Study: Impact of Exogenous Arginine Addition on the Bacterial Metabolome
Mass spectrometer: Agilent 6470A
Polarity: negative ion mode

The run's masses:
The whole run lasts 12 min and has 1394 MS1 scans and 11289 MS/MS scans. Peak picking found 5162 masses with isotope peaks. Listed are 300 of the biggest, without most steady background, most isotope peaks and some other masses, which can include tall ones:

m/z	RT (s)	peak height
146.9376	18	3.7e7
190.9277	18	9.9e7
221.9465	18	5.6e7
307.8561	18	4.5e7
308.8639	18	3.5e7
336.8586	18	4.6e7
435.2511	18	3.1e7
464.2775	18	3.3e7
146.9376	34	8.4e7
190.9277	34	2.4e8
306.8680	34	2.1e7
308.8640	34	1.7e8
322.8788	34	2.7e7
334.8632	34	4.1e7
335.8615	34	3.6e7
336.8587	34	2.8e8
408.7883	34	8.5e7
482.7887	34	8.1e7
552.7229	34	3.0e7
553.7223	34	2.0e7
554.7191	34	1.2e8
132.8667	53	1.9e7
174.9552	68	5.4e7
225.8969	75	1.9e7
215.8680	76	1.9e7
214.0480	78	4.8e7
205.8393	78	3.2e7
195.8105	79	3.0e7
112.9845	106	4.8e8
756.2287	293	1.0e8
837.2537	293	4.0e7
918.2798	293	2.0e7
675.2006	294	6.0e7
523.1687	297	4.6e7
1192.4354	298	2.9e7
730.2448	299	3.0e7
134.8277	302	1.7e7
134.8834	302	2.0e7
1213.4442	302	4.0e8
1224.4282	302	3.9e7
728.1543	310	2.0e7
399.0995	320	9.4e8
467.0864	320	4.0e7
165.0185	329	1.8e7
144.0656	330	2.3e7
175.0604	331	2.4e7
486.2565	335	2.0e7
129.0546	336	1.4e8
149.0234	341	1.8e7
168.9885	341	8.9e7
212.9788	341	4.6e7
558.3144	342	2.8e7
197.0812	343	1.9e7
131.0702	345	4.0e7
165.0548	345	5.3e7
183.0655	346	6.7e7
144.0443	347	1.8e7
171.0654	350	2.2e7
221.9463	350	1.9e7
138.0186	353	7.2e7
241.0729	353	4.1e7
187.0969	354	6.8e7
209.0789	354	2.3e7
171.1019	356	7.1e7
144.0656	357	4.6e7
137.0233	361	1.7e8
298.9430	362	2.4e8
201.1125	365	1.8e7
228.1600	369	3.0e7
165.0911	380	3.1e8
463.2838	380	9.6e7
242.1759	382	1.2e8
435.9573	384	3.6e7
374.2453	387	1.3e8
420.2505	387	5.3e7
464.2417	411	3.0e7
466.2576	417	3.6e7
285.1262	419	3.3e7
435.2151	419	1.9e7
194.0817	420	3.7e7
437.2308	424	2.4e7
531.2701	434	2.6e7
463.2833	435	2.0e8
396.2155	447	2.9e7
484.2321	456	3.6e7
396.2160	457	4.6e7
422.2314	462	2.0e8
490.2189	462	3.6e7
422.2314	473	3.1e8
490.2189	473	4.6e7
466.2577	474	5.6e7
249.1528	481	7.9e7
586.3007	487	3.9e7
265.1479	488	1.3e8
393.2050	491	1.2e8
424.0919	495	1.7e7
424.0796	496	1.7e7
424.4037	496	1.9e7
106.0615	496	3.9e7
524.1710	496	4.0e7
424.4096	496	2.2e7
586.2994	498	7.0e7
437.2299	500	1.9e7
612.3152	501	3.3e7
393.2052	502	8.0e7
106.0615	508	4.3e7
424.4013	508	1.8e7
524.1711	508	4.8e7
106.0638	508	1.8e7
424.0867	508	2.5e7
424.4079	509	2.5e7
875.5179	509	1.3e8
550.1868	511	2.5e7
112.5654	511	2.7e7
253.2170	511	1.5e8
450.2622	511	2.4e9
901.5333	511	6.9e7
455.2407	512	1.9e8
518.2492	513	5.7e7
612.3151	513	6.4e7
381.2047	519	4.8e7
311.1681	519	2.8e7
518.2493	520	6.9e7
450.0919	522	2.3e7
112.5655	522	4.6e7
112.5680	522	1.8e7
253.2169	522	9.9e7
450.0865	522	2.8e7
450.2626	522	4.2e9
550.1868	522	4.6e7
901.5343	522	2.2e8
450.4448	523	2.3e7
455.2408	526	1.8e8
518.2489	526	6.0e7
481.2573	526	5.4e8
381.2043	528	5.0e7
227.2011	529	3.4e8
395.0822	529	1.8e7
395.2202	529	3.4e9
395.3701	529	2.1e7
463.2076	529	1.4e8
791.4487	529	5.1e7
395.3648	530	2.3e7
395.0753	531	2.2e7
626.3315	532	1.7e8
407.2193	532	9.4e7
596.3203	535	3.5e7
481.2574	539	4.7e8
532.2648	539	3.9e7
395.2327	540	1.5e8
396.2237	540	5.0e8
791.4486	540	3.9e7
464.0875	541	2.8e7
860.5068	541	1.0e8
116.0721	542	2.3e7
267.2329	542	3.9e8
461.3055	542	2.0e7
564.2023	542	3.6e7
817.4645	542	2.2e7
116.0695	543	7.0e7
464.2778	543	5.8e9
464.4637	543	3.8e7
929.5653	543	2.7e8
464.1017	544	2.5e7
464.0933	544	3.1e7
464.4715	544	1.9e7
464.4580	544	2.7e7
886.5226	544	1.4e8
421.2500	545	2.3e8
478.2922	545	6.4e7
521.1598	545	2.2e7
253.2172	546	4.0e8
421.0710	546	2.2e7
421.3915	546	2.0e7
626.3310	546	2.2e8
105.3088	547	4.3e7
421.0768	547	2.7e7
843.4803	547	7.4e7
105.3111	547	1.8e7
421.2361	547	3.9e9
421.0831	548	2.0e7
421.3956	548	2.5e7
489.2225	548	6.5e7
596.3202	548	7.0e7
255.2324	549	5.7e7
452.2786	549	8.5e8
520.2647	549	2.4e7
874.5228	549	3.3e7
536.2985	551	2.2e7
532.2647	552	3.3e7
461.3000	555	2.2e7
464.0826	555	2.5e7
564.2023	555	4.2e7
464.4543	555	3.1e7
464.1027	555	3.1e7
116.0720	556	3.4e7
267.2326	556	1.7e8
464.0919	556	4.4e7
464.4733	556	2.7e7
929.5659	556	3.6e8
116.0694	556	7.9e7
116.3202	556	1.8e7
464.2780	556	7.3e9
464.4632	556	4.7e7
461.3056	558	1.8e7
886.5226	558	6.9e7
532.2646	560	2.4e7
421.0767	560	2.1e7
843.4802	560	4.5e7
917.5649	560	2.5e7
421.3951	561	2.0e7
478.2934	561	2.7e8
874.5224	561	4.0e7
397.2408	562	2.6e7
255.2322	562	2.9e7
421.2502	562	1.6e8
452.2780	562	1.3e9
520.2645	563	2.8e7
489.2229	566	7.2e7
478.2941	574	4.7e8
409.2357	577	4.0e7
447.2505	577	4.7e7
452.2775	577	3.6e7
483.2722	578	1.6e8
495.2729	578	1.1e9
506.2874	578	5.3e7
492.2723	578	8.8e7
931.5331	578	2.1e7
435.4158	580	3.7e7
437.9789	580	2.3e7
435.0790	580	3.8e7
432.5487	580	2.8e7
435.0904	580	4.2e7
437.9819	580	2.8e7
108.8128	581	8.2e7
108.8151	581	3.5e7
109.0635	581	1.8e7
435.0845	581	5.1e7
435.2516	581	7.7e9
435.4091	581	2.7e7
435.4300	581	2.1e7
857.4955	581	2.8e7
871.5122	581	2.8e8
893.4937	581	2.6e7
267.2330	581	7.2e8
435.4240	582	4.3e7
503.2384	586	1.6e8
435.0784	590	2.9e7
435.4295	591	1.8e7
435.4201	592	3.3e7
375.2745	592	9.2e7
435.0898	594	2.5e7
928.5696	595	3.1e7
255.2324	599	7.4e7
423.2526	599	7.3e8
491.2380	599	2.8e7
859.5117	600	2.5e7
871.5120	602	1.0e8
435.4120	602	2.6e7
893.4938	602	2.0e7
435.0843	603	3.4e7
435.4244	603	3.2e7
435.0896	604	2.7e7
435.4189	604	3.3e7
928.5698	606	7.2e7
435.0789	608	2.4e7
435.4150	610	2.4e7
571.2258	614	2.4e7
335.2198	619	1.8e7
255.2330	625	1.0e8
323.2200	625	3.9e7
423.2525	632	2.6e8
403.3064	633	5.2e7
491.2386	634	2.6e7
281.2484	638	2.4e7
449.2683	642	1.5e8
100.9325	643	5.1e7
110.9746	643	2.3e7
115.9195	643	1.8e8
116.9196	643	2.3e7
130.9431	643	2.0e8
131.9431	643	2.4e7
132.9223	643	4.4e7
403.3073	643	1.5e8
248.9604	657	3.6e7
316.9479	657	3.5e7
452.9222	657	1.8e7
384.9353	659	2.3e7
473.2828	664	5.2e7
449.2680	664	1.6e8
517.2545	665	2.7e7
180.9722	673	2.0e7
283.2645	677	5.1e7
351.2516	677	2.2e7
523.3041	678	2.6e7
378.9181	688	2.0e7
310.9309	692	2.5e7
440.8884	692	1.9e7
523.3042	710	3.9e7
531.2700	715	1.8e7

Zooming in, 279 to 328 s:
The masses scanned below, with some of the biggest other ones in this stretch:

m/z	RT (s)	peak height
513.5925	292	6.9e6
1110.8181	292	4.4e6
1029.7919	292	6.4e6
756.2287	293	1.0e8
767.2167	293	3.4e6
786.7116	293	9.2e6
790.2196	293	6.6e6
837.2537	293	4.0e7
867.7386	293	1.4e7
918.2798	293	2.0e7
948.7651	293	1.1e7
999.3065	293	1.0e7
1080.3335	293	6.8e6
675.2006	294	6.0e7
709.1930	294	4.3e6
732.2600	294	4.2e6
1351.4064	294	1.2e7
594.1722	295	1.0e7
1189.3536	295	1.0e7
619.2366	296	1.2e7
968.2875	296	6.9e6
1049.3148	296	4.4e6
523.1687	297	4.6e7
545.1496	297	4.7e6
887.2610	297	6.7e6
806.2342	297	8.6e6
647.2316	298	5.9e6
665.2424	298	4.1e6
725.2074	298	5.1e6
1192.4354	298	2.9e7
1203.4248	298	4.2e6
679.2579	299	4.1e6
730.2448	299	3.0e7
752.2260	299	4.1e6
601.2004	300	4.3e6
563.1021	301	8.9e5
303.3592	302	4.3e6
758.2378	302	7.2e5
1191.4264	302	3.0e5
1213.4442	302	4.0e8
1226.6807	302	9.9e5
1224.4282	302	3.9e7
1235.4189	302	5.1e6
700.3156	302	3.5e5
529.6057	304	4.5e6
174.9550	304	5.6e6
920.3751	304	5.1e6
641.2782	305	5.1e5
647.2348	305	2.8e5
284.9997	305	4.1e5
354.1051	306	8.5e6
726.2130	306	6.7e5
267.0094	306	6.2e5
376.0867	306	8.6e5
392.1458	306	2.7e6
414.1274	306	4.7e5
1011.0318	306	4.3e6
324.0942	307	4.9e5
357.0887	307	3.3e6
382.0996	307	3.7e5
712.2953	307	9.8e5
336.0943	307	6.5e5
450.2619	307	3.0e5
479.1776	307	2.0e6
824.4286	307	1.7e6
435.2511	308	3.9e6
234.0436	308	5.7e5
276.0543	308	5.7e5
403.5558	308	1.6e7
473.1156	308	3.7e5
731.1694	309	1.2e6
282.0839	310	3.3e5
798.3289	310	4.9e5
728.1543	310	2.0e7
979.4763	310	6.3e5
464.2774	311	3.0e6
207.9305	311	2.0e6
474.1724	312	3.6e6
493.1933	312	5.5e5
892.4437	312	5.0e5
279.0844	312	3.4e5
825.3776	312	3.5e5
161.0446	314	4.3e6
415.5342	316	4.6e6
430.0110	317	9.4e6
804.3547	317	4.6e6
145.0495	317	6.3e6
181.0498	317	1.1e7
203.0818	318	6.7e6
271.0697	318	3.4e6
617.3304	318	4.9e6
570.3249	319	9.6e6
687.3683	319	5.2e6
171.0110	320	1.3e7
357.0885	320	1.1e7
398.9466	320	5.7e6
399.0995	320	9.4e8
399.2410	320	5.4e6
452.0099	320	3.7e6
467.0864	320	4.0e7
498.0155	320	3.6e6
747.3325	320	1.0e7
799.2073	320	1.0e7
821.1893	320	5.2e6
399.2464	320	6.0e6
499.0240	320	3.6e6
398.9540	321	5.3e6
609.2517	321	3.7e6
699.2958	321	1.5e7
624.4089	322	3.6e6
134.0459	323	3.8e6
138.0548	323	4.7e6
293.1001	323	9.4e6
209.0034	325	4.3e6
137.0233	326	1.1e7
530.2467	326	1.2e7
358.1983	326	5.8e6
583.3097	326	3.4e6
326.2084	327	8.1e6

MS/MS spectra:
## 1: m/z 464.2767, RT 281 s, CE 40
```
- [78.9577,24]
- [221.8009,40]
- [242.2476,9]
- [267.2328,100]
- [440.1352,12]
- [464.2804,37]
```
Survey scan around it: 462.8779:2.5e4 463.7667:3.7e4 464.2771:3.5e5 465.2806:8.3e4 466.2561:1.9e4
Tentatively the lipid LPE 17:1 (C22H44NO7P, [M-H]-). Confidence 0.62.
Peaks: 78.9577 O3P- | 242.2476 C15H32NO- | 267.2328 C17H31O2- | 464.2804 C22H43NO7P- precursor

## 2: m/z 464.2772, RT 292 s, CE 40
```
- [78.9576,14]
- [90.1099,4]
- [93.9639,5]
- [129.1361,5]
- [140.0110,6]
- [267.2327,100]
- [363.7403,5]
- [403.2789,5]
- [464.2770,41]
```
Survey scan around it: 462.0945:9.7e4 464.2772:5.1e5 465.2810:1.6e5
Fragments are those of a lysophosphatidylethanolamine. Mass fits LPE 17:1, C22H44NO7P, as [M-H]-.
Peaks: 78.9576 O3P- | 140.0110 C2H7NO4P- | 267.2327 C17H31O2- | 464.2770 C22H43NO7P- precursor

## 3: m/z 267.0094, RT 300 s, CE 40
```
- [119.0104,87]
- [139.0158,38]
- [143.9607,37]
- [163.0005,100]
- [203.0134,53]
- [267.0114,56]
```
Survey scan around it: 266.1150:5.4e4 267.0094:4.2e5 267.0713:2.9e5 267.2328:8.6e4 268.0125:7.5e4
Ion formula C7H5F6O4-; adduct and structure open. Confidence 0.97.
Peaks: 119.0104 C5H2F3- | 203.0134 C6H4F5O2- (CHFO2 lost) | 267.0114 C7H5F6O4- precursor

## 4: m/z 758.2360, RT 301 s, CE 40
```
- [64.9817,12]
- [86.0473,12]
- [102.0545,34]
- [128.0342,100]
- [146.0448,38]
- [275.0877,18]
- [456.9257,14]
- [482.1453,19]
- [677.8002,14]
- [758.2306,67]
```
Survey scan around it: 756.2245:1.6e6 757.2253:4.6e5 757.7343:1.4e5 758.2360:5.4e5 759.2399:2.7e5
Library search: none. Formula: undetermined.

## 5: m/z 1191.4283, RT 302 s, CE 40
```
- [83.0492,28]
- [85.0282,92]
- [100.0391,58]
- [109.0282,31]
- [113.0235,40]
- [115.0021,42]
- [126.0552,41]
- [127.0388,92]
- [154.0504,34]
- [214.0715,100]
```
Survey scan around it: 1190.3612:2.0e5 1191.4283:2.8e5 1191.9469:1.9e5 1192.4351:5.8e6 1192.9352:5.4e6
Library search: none. Formula: undetermined. The spectrum may be mixed.

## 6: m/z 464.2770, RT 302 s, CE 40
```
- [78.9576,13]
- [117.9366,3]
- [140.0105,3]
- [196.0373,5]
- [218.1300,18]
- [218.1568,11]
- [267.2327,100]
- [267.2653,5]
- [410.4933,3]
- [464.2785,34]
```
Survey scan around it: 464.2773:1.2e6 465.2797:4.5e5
Lipid: LPE 17:1 (C22H44NO7P, [M-H]-).
Peaks: 78.9576 O3P- | 196.0373 C5H11NO5P- | 267.2327 C17H31O2- | 464.2785 C22H43NO7P- precursor

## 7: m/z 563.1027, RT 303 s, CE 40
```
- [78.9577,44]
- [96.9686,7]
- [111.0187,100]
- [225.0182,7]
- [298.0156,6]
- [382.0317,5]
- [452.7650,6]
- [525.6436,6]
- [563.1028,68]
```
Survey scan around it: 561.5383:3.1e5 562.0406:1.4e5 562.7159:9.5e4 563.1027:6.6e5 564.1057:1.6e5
Ion formula probably C19H24N4O14P-. This scan alone may not settle the call. Confidence 0.70.
Structure candidates for C19H25N4O14P [M-H]-, most likely first: COC1C(OP(=O)(O)OCC2OC(n3ccc(=O)[nH]c3=O)C(O)C2O)C(CO)OC1n1ccc(=O)[nH]c1=O (0.22) | COC1C(O)C(COP(=O)(O)OC2C(CO)OC(n3ccc(=O)[nH]c3=O)C2O)OC1n1ccc(=O)[nH]c1=O (0.08) | COC1C(O)C(COP(=O)(O)OC2C(O)C(CO)OC2n2ccc(=O)[nH]c2=O)OC1n1ccc(=O)[nH]c1=O (0.05) | O=c1ccn(C2OC(COP(=O)(O)OC3C(CO)OC(n4ccc(=O)[nH]c4=O)C3CO)C(O)C2O)c(=O)[nH]1 (0.03) | something else (0.62)
Peaks: 78.9577 O3P- | 96.9686 H2O4P- | 111.0187 C4H3N2O2- | 563.1028 C19H24N4O14P- precursor

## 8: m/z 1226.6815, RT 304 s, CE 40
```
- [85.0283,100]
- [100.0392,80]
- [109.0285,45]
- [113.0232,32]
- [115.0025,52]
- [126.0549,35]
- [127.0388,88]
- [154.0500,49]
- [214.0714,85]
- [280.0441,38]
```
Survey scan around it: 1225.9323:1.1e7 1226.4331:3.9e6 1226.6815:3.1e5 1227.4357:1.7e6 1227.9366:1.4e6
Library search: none. Formula: undetermined. The spectrum may be mixed.

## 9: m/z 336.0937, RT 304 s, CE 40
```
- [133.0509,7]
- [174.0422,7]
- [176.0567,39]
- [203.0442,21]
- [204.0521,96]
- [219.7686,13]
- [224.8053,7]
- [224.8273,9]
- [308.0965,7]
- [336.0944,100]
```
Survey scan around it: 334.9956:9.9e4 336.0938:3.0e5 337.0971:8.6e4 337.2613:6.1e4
Likely formula C13H15N5O6 ([M-H]-, ion C13H14N5O6-). Confidence 0.95. Class: Purine nucleosides.
Peaks: 203.0442 C10H7N2O3- | 204.0521 C8H6N5O2- | 308.0965 C12H14N5O5- (CO lost) | 336.0944 C13H14N5O6- precursor

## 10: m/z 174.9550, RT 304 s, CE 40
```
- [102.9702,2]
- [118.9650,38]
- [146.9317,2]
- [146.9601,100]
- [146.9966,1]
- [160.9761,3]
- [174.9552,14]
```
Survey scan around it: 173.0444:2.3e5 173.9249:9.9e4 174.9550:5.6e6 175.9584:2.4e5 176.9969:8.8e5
Likely inorganic or metal-containing ion. Confidence 0.80.

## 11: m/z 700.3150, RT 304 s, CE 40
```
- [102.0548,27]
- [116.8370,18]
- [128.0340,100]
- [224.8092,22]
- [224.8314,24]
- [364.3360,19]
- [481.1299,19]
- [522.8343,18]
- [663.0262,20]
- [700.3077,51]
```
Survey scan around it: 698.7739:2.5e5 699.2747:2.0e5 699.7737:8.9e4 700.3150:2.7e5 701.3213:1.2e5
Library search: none. Candidate ion formulas, none certain: C33H50NO15- 0.12.

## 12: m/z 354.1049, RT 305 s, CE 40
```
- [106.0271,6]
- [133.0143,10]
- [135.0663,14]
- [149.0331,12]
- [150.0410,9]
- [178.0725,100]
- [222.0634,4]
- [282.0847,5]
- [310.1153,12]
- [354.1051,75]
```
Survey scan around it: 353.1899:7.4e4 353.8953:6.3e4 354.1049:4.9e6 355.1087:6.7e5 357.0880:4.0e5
Likely formula C13H17N5O7 ([M-H]-, ion C13H16N5O7-). Confidence 1.00. Class: Purine nucleosides.
Structure candidates for C13H17N5O7 [M-H]-, most likely first: CC(Nc1nc(O)c2ncn(C3OC(CO)C(O)C3O)c2n1)C(=O)O (0.17) | CC(C(=O)O)C12N=CN(C3OC(CO)C(O)C3O)C1=NC(=N)NC2=O (0.03) | something else (0.80)
Peaks: 178.0725 C7H8N5O- | 310.1153 C12H16N5O5- (CO2 lost) | 354.1051 C13H16N5O7- precursor

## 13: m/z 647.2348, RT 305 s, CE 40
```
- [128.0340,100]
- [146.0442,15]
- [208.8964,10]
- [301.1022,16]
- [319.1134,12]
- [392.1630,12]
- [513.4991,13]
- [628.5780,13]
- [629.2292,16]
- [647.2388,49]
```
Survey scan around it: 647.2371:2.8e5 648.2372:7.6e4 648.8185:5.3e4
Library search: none. Formula: undetermined.

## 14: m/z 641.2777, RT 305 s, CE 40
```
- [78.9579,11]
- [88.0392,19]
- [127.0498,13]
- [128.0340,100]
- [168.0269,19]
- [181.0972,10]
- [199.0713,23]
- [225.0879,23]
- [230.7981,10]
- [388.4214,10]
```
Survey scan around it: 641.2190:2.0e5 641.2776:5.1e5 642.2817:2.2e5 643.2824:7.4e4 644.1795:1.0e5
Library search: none. Formula: undetermined.

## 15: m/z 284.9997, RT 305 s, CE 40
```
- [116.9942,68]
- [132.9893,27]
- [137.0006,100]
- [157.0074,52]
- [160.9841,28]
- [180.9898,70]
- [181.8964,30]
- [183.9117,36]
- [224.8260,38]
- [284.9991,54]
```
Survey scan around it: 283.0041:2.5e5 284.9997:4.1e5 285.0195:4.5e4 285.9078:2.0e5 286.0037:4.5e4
Likely formula C7H5F7O4 ([M-H]-, ion C7H4F7O4-).

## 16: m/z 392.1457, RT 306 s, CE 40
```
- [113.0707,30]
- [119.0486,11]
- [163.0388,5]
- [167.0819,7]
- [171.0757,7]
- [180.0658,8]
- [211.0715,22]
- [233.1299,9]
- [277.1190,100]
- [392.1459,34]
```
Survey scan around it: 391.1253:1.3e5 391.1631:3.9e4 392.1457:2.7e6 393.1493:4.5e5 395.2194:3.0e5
Likely formula C18H23N3O7 ([M-H]-, ion C18H22N3O7-). Confidence 1.00.
Structure candidates for C18H23N3O7 [M-H]-, most likely first: Asp-Pro-Tyr, NC(CC(=O)O)C(=O)N1CCCC1C(=O)NC(Cc1ccc(O)cc1)C(=O)O (0.44) | something else (0.56)
Peaks: 113.0707 C5H9N2O- | 163.0388 C9H7O3- | 167.0819 C8H11N2O2- | 171.0757 C7H11N2O3- | 180.0658 C9H10NO3- | 211.0715 C9H11N2O4- | 277.1190 C14H17N2O4- | 392.1459 C18H22N3O7- precursor

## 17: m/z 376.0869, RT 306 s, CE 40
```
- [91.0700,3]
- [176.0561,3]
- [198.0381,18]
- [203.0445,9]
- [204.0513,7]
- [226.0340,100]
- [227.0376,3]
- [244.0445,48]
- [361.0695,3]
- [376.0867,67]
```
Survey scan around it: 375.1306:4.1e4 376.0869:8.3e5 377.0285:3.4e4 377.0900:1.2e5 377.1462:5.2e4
Comes out with scan 12, and together they fit one molecule, C13H17N5O7, as [M-H]- there and [M+Na-2H]- here. The ion is then C13H15N5NaO7-.
Peaks: 203.0445 C10H7N2O3- | 376.0867 C13H15N5NaO7- precursor

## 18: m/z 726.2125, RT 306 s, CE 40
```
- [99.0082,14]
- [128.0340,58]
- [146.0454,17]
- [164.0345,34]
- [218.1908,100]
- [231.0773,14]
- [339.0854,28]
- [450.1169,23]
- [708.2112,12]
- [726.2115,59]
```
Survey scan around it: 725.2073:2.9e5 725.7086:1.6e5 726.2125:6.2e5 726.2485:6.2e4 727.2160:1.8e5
Likely formula C30H33N9O13 ([M-H]-, ion C30H32N9O13-). This scan alone may not settle the call. Confidence 0.87.
Structure candidates for C30H33N9O13 [M-H]-, most likely first: Nc1nc2ncc(CN(C=O)c3ccc(C(=O)NC(CCC(=O)NC(CCC(=O)NC(CCC(=O)O)C(=O)O)C(=O)O)C(=O)O)cc3)nc2c(=O)[nH]1 (0.43) | something else (0.57)
Peaks: 99.0082 C4H3O3- | 128.0340 C5H6NO3- | 164.0345 C8H6NO3- | 218.1908 C15H24N- | 231.0773 C12H11N2O3- | 726.2115 C30H32N9O13- precursor

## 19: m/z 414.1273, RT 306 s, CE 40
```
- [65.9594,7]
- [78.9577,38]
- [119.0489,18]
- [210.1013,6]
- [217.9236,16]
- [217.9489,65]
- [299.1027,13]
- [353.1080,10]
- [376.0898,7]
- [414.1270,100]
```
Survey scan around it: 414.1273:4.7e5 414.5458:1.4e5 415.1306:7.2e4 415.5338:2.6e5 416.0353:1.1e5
Elutes with scan 16, and the two masses fit one molecule, C18H23N3O7, as [M-H]- there and [M+Na-2H]- here. So this ion is probably C18H21N3NaO7-.

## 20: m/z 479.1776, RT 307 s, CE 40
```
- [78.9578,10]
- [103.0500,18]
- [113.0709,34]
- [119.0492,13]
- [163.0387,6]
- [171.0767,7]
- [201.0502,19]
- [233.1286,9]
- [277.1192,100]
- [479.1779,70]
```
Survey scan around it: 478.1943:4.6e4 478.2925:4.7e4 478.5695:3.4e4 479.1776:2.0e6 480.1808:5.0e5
Likely formula C21H28N4O9 ([M-H]-, ion C21H27N4O9-). Confidence 0.98.
Structure candidates for C21H28N4O9 [M-H]-, most likely first: NC(CO)C(=O)NC(CC(=O)O)C(=O)N1CCCC1C(=O)NC(Cc1ccc(O)cc1)C(=O)O (in silico) (0.17) | something else (0.83)
Peaks: 103.0500 C3H7N2O2- | 113.0709 C5H9N2O- | 119.0492 C8H7O- | 163.0387 C9H7O3- | 171.0767 C7H11N2O3- | 201.0502 C7H9N2O5- | 233.1286 C13H17N2O2- | 277.1192 C14H17N2O4- | 479.1779 C21H27N4O9- precursor

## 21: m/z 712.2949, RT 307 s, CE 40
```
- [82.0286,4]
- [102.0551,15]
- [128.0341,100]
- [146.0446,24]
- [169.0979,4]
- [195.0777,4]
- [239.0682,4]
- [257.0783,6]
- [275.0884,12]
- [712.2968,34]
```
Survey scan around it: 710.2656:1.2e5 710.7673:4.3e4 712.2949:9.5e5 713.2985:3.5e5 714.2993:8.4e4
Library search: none. Formula: undetermined.

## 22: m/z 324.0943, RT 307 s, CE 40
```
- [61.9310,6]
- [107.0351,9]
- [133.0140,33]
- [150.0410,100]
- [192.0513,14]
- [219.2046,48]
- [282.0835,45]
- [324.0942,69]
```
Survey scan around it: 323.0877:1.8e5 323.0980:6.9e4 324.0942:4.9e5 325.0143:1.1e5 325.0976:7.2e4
Likely formula C12H15N5O6 ([M-H]-, ion C12H14N5O6-). Confidence 0.94. Class: Purine nucleosides.
Structure candidates for C12H15N5O6 [M-H]-, most likely first: CC(=O)NC1=NC(=O)C2N=CN(C3OC(CO)C(O)C3O)C2=N1 (0.24) | CC(=O)OCC1OC(n2cnc3c(=O)[nH]c(N)nc32)C(O)C1O (0.04) | something else (0.72)
Peaks: 192.0513 C7H6N5O2- | 282.0835 C10H12N5O5- (C2H2O lost) | 324.0942 C12H14N5O6- precursor

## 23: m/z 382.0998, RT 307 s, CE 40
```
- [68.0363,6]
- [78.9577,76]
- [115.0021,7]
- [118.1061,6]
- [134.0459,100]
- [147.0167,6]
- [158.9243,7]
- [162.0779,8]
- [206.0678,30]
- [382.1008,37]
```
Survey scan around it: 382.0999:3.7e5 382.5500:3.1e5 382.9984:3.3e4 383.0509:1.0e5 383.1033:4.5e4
Elutes with scan 9, and together they fit one molecule, C13H15N5O6, as [M-H]- there and [M+HCOO]- here. The ion is then C14H16N5O8-.
Peaks: 115.0021 C4H3O4- | 162.0779 C7H8N5- | 206.0678 C8H8N5O2- | 382.1008 C14H16N5O8- precursor

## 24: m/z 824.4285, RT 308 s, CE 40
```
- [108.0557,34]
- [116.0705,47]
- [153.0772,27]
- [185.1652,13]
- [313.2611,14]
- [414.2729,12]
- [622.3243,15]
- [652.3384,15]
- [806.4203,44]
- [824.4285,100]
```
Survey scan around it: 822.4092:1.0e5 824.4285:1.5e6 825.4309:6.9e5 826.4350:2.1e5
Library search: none. Formula: undetermined.

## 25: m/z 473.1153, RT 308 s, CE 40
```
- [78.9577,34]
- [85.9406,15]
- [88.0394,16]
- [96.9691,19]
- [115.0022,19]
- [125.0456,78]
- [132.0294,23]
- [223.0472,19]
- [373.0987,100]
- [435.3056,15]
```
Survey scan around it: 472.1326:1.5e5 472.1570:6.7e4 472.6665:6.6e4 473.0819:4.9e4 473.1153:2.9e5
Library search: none. Candidate ion formulas, none certain: C15H26N2O13P- 0.21.

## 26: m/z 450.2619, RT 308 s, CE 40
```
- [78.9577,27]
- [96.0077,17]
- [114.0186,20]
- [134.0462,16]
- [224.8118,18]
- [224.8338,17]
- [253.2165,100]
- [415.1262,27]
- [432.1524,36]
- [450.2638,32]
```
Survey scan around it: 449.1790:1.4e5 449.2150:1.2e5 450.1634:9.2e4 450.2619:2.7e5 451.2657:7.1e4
Likely formula C21H42NO7P ([M-H]-, ion C21H41NO7P-). Confidence 0.74.
Peaks: 78.9577 O3P- | 96.0077 C4H2NO2- | 114.0186 C4H4NO3- | 134.0462 C4H8NO4- | 253.2165 C16H29O2- | 450.2638 C21H41NO7P- precursor

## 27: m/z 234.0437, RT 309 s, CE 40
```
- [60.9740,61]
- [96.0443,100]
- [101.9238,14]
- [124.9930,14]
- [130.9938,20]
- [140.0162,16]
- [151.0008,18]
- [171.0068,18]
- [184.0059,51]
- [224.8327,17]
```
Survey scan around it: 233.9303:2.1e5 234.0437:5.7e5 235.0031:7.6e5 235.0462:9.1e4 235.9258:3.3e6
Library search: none. Candidate ion formulas, none certain: C8H12NO5S- 0.47.

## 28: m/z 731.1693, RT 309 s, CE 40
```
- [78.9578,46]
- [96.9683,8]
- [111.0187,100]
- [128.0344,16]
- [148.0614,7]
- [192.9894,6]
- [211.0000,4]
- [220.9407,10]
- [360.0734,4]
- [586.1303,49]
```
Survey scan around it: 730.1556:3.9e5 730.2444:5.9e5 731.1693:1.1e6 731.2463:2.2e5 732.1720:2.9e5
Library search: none. Formula: undetermined.

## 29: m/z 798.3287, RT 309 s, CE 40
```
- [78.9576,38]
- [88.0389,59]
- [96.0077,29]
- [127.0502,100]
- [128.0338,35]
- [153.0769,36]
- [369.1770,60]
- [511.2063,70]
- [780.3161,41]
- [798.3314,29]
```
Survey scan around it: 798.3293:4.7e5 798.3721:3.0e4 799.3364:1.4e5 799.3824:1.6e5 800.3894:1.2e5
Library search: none. Formula: undetermined. Precursor loses H2O to 780.3161.

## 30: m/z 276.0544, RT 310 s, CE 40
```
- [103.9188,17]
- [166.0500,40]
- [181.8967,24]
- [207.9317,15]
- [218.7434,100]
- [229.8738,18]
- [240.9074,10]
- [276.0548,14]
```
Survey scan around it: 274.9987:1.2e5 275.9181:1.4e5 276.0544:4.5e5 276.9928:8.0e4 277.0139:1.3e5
Likely inorganic or metal-containing ion. Confidence 0.65.

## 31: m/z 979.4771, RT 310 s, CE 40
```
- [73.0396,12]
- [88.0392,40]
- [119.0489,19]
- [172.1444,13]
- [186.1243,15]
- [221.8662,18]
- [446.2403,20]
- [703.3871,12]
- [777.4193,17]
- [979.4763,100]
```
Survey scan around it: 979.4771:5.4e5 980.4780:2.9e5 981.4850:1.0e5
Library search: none. Formula: undetermined.

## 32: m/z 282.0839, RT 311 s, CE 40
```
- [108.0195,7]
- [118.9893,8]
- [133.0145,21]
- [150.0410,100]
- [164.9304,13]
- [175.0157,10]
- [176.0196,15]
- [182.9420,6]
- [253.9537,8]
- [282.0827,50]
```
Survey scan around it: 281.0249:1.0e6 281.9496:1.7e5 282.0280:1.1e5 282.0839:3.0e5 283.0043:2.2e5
Tentatively Guanosine, Nc1nc2c(ncn2C2OC(CO)C(O)C2O)c(=O)[nH]1 or a related isomer (C10H13N5O5, [M-H]-). Confidence 0.59.
Structure candidates for C10H13N5O5 [M-H]-, most likely first: Guanosine, Nc1nc2c(ncn2C2OC(CO)C(O)C2O)c(=O)[nH]1 (0.10) | Crotonoside, Nc1nc(O)nc2c1ncn2C1OC(CO)C(O)C1O (0.04) | Nc1nc2c(ncn2CC2OC(O)C(O)C2O)c(=O)[nH]1 (0.03) | something else (0.83)
Peaks: 108.0195 C4H2N3O- | 150.0410 C5H4N5O- | 282.0827 C10H12N5O5- precursor

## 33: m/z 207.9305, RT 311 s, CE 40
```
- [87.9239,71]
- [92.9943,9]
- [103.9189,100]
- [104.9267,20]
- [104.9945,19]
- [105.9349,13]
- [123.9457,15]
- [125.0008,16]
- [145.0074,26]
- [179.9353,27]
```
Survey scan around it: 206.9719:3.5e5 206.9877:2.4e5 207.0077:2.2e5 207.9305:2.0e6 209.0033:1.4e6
Likely inorganic or metal-containing ion. Confidence 0.80.

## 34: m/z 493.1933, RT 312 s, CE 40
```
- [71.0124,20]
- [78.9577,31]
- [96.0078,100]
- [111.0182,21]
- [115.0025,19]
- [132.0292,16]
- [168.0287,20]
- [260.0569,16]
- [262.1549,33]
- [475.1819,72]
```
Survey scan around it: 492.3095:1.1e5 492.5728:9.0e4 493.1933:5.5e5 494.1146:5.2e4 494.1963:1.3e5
Ion formula probably C22H29N4O9-. Confidence 0.62.
Peaks: 96.0078 C4H2NO2- | 115.0025 C4H3O4- | 132.0292 C4H6NO4- | 168.0287 C7H6NO4- | 262.1549 C14H20N3O2- | 475.1819 C22H27N4O8- (H2O lost)

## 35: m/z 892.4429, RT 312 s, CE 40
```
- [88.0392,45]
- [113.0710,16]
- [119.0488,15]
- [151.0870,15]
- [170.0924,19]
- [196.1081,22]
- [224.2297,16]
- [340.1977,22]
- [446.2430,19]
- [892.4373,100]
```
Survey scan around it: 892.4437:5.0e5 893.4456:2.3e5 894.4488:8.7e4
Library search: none. Formula: undetermined.

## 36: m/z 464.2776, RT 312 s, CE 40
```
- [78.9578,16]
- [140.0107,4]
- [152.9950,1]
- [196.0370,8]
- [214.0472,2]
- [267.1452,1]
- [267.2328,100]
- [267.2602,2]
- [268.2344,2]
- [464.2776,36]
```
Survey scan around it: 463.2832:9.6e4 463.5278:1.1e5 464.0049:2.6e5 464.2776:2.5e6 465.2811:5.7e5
Lipid: LPE 17:1 (C22H44NO7P, [M-H]-).
Peaks: 78.9578 O3P- | 140.0107 C2H7NO4P- | 196.0370 C5H11NO5P- | 267.2328 C17H31O2- | 464.2776 C22H43NO7P- precursor

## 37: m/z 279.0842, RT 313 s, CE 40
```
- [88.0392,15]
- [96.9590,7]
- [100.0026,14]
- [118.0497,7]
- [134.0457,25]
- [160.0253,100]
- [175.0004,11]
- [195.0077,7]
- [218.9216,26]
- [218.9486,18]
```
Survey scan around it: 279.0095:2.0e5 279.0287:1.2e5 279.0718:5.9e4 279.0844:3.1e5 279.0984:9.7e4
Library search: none. Candidate ion formulas, none certain: C10H19N2O3S2- 0.19. The spectrum may be mixed.

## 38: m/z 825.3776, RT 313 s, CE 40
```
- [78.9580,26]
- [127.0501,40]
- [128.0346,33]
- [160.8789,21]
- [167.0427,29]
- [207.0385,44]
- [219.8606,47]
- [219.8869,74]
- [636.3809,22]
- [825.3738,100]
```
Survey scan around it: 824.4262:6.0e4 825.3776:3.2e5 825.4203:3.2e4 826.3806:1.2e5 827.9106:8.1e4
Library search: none. Formula: undetermined.

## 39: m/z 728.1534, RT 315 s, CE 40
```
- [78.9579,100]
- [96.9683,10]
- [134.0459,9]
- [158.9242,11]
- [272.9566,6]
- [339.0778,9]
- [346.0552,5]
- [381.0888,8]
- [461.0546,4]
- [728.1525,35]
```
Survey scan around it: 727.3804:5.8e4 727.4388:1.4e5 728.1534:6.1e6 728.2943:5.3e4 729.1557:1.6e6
Likely formula C23H37N7O14P2S ([M-H]-, ion C23H36N7O14P2S-). Confidence 0.97.
Structure candidates for C23H37N7O14P2S [M-H]-, most likely first: 3'-dephospho-acetyl-coenzyme A, CC(=O)SCCNC(=O)CCNC(=O)C(O)C(C)(C)COP(=O)(O)OP(=O)(O)OCC1OC(n2cnc3c(N)ncnc32)C(O)C1O (0.43) | something else (0.57)
Peaks: 78.9579 O3P- | 96.9683 H2O4P- | 728.1525 C23H36N7O14P2S- precursor

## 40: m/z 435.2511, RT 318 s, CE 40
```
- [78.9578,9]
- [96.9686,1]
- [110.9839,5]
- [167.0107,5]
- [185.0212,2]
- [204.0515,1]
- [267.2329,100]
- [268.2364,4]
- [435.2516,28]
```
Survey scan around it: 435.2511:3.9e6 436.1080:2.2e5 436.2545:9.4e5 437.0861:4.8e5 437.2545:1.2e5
Lipid LPA 18:1 (C21H41O7P, [M-H]-); chains and positions are not fixed. Confidence 0.94.
Peaks: 78.9578 O3P- | 110.9839 CH4O4P- | 167.0107 C4H8O5P- | 267.2329 C17H31O2- | 435.2516 C21H40O7P- precursor

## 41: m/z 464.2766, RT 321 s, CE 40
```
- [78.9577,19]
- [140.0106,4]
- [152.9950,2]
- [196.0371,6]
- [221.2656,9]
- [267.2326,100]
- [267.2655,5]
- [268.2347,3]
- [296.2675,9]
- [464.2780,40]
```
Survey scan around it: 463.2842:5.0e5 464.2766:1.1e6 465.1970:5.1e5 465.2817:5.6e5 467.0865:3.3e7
[M-H]- of LPE 17:1, C22H44NO7P (rule-based lipid annotation).
Peaks: 78.9577 O3P- | 140.0106 C2H7NO4P- | 196.0371 C5H11NO5P- | 267.2326 C17H31O2- | 464.2780 C22H43NO7P- precursor

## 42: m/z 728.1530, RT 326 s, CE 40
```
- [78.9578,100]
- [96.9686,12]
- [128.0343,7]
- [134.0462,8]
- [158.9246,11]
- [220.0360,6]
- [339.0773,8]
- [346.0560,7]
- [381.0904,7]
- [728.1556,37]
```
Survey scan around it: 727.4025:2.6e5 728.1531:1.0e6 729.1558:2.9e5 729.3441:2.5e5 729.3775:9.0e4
Tentatively 3'-dephospho-acetyl-coenzyme A, CC(=O)SCCNC(=O)CCNC(=O)C(O)C(C)(C)COP(=O)(O)OP(=O)(O)OCC1OC(n2cnc3c(N)ncnc32)C(O)C1O or a related isomer (C23H37N7O14P2S, [M-H]-). Confidence 0.53. Class: Fatty Acyls.
Structure candidates for C23H37N7O14P2S [M-H]-, most likely first: 3'-dephospho-acetyl-coenzyme A, CC(=O)SCCNC(=O)CCNC(=O)C(O)C(C)(C)COP(=O)(O)OP(=O)(O)OCC1OC(n2cnc3c(N)ncnc32)C(O)C1O (0.43) | something else (0.57)
Peaks: 78.9578 O3P- | 96.9686 H2O4P- | 128.0343 C5H6NO3- | 728.1556 C23H36N7O14P2S- precursor

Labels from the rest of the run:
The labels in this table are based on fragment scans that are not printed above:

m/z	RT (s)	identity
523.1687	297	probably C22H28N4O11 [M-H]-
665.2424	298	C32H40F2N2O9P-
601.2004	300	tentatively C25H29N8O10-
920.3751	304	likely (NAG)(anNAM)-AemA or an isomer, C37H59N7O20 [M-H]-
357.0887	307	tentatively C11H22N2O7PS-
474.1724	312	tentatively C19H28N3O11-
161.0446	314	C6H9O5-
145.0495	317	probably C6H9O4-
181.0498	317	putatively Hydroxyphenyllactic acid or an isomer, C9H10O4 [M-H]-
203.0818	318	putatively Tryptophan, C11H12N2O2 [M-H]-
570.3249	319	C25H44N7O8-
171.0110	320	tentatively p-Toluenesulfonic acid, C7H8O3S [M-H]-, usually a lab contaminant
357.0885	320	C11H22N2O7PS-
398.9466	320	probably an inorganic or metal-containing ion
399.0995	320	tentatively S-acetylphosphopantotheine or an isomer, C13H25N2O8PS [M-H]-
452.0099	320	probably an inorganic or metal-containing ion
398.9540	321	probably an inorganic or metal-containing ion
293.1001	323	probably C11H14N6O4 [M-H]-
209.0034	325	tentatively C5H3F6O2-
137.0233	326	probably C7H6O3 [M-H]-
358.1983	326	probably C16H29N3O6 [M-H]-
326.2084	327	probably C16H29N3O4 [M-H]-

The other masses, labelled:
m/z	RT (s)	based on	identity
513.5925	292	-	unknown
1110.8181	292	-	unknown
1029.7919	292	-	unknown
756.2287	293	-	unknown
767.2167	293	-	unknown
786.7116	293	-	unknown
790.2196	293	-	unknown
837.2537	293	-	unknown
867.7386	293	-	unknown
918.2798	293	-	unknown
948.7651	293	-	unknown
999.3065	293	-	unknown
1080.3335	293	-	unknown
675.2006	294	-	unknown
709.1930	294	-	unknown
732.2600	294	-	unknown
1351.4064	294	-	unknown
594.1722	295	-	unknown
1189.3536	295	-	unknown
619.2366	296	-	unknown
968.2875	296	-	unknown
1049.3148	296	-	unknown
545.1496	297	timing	probably [M+Na-2H]- of the molecule that gives 523.1687 (C22H28N4O11)
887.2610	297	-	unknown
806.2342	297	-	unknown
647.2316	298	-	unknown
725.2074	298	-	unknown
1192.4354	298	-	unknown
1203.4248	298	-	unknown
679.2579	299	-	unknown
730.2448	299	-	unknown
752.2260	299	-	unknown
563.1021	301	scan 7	tentatively C19H24N4O14P-
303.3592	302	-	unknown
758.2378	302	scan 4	unknown
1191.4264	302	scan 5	unknown
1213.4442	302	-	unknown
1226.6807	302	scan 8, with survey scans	probably an isotope peak of 1226.1730
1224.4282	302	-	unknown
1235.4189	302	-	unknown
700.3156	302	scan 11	unknown
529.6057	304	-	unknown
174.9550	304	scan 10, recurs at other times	probably an inorganic or metal-containing ion (perhaps background, or a peak's tail)
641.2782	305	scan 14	unknown
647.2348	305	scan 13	unknown
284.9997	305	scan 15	probably C7H5F7O4 [M-H]-
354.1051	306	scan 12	probably C13H17N5O7 [M-H]-
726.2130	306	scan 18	probably C30H33N9O13 [M-H]-
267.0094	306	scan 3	C7H5F6O4-
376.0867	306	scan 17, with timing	probably [M+Na-2H]- of the molecule that gives 354.1051 (C13H17N5O7)
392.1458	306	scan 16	probably C18H23N3O7 [M-H]-
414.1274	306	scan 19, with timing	probably [M+Na-2H]- of the molecule that gives 392.1458 (C18H23N3O7)
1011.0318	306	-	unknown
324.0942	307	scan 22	probably C12H15N5O6 [M-H]-
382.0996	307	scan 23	C14H16N5O8-
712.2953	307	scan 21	unknown
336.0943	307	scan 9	probably C13H15N5O6 [M-H]-
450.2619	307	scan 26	probably C21H42NO7P [M-H]-
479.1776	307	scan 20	probably C21H28N4O9 [M-H]-
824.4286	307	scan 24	unknown
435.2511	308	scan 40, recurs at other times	LPA 18:1, C21H41O7P [M-H]- (perhaps background, or a peak's tail)
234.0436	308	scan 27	unknown
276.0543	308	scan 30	probably an inorganic or metal-containing ion
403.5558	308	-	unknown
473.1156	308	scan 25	unknown
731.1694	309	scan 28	unknown
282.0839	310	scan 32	tentatively Guanosine or an isomer, C10H13N5O5 [M-H]-
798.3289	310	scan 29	unknown
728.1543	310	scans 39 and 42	tentatively 3'-dephospho-acetyl-coenzyme A or an isomer, C23H37N7O14P2S [M-H]-
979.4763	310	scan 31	unknown
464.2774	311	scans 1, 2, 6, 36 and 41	LPE 17:1, C22H44NO7P [M-H]-
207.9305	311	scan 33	probably an inorganic or metal-containing ion
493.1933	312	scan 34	tentatively C22H29N4O9-
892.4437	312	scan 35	unknown
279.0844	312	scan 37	unknown
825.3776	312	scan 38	unknown
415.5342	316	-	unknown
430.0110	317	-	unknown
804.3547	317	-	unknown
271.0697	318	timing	probably [M-H+HCOONa]- of the molecule that gives 203.0818 (putatively Tryptophan)
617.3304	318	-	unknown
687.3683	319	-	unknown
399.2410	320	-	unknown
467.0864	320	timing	probably [M-H+HCOONa]- of the molecule that gives 399.0995 (tentatively S-acetylphosphopantotheine or an isomer)
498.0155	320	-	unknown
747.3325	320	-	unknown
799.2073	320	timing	probably [2M-H]- of the molecule that gives 399.0995 (tentatively S-acetylphosphopantotheine or an isomer)
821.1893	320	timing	probably [2M+Na-2H]- of the molecule that gives 399.0995 (tentatively S-acetylphosphopantotheine or an isomer)
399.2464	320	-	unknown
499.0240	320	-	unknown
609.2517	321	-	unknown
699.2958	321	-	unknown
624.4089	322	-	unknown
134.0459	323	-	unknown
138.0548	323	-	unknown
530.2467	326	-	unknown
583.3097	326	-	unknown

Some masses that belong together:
- At 297 s, 2 masses probably come from one molecule, C22H28N4O11: 523.1687 [M-H]- and 545.1496 [M+Na-2H]-.
- At 306 s, 2 masses probably come from one molecule, C13H17N5O7: 354.1051 [M-H]- and 376.0867 [M+Na-2H]-.
- At 306 s, 2 masses probably come from one molecule, C18H23N3O7: 392.1458 [M-H]- and 414.1274 [M+Na-2H]-.
- At 318 s, 2 masses probably come from one molecule, putatively Tryptophan (C11H12N2O2): 203.0818 [M-H]- and 271.0697 [M-H+HCOONa]-.
- At 320 s, 4 masses probably come from one molecule, tentatively S-acetylphosphopantotheine or an isomer (C13H25N2O8PS): 399.0995 [M-H]-, 467.0864 [M-H+HCOONa]-, 799.2073 [2M-H]- and 821.1893 [2M+Na-2H]-.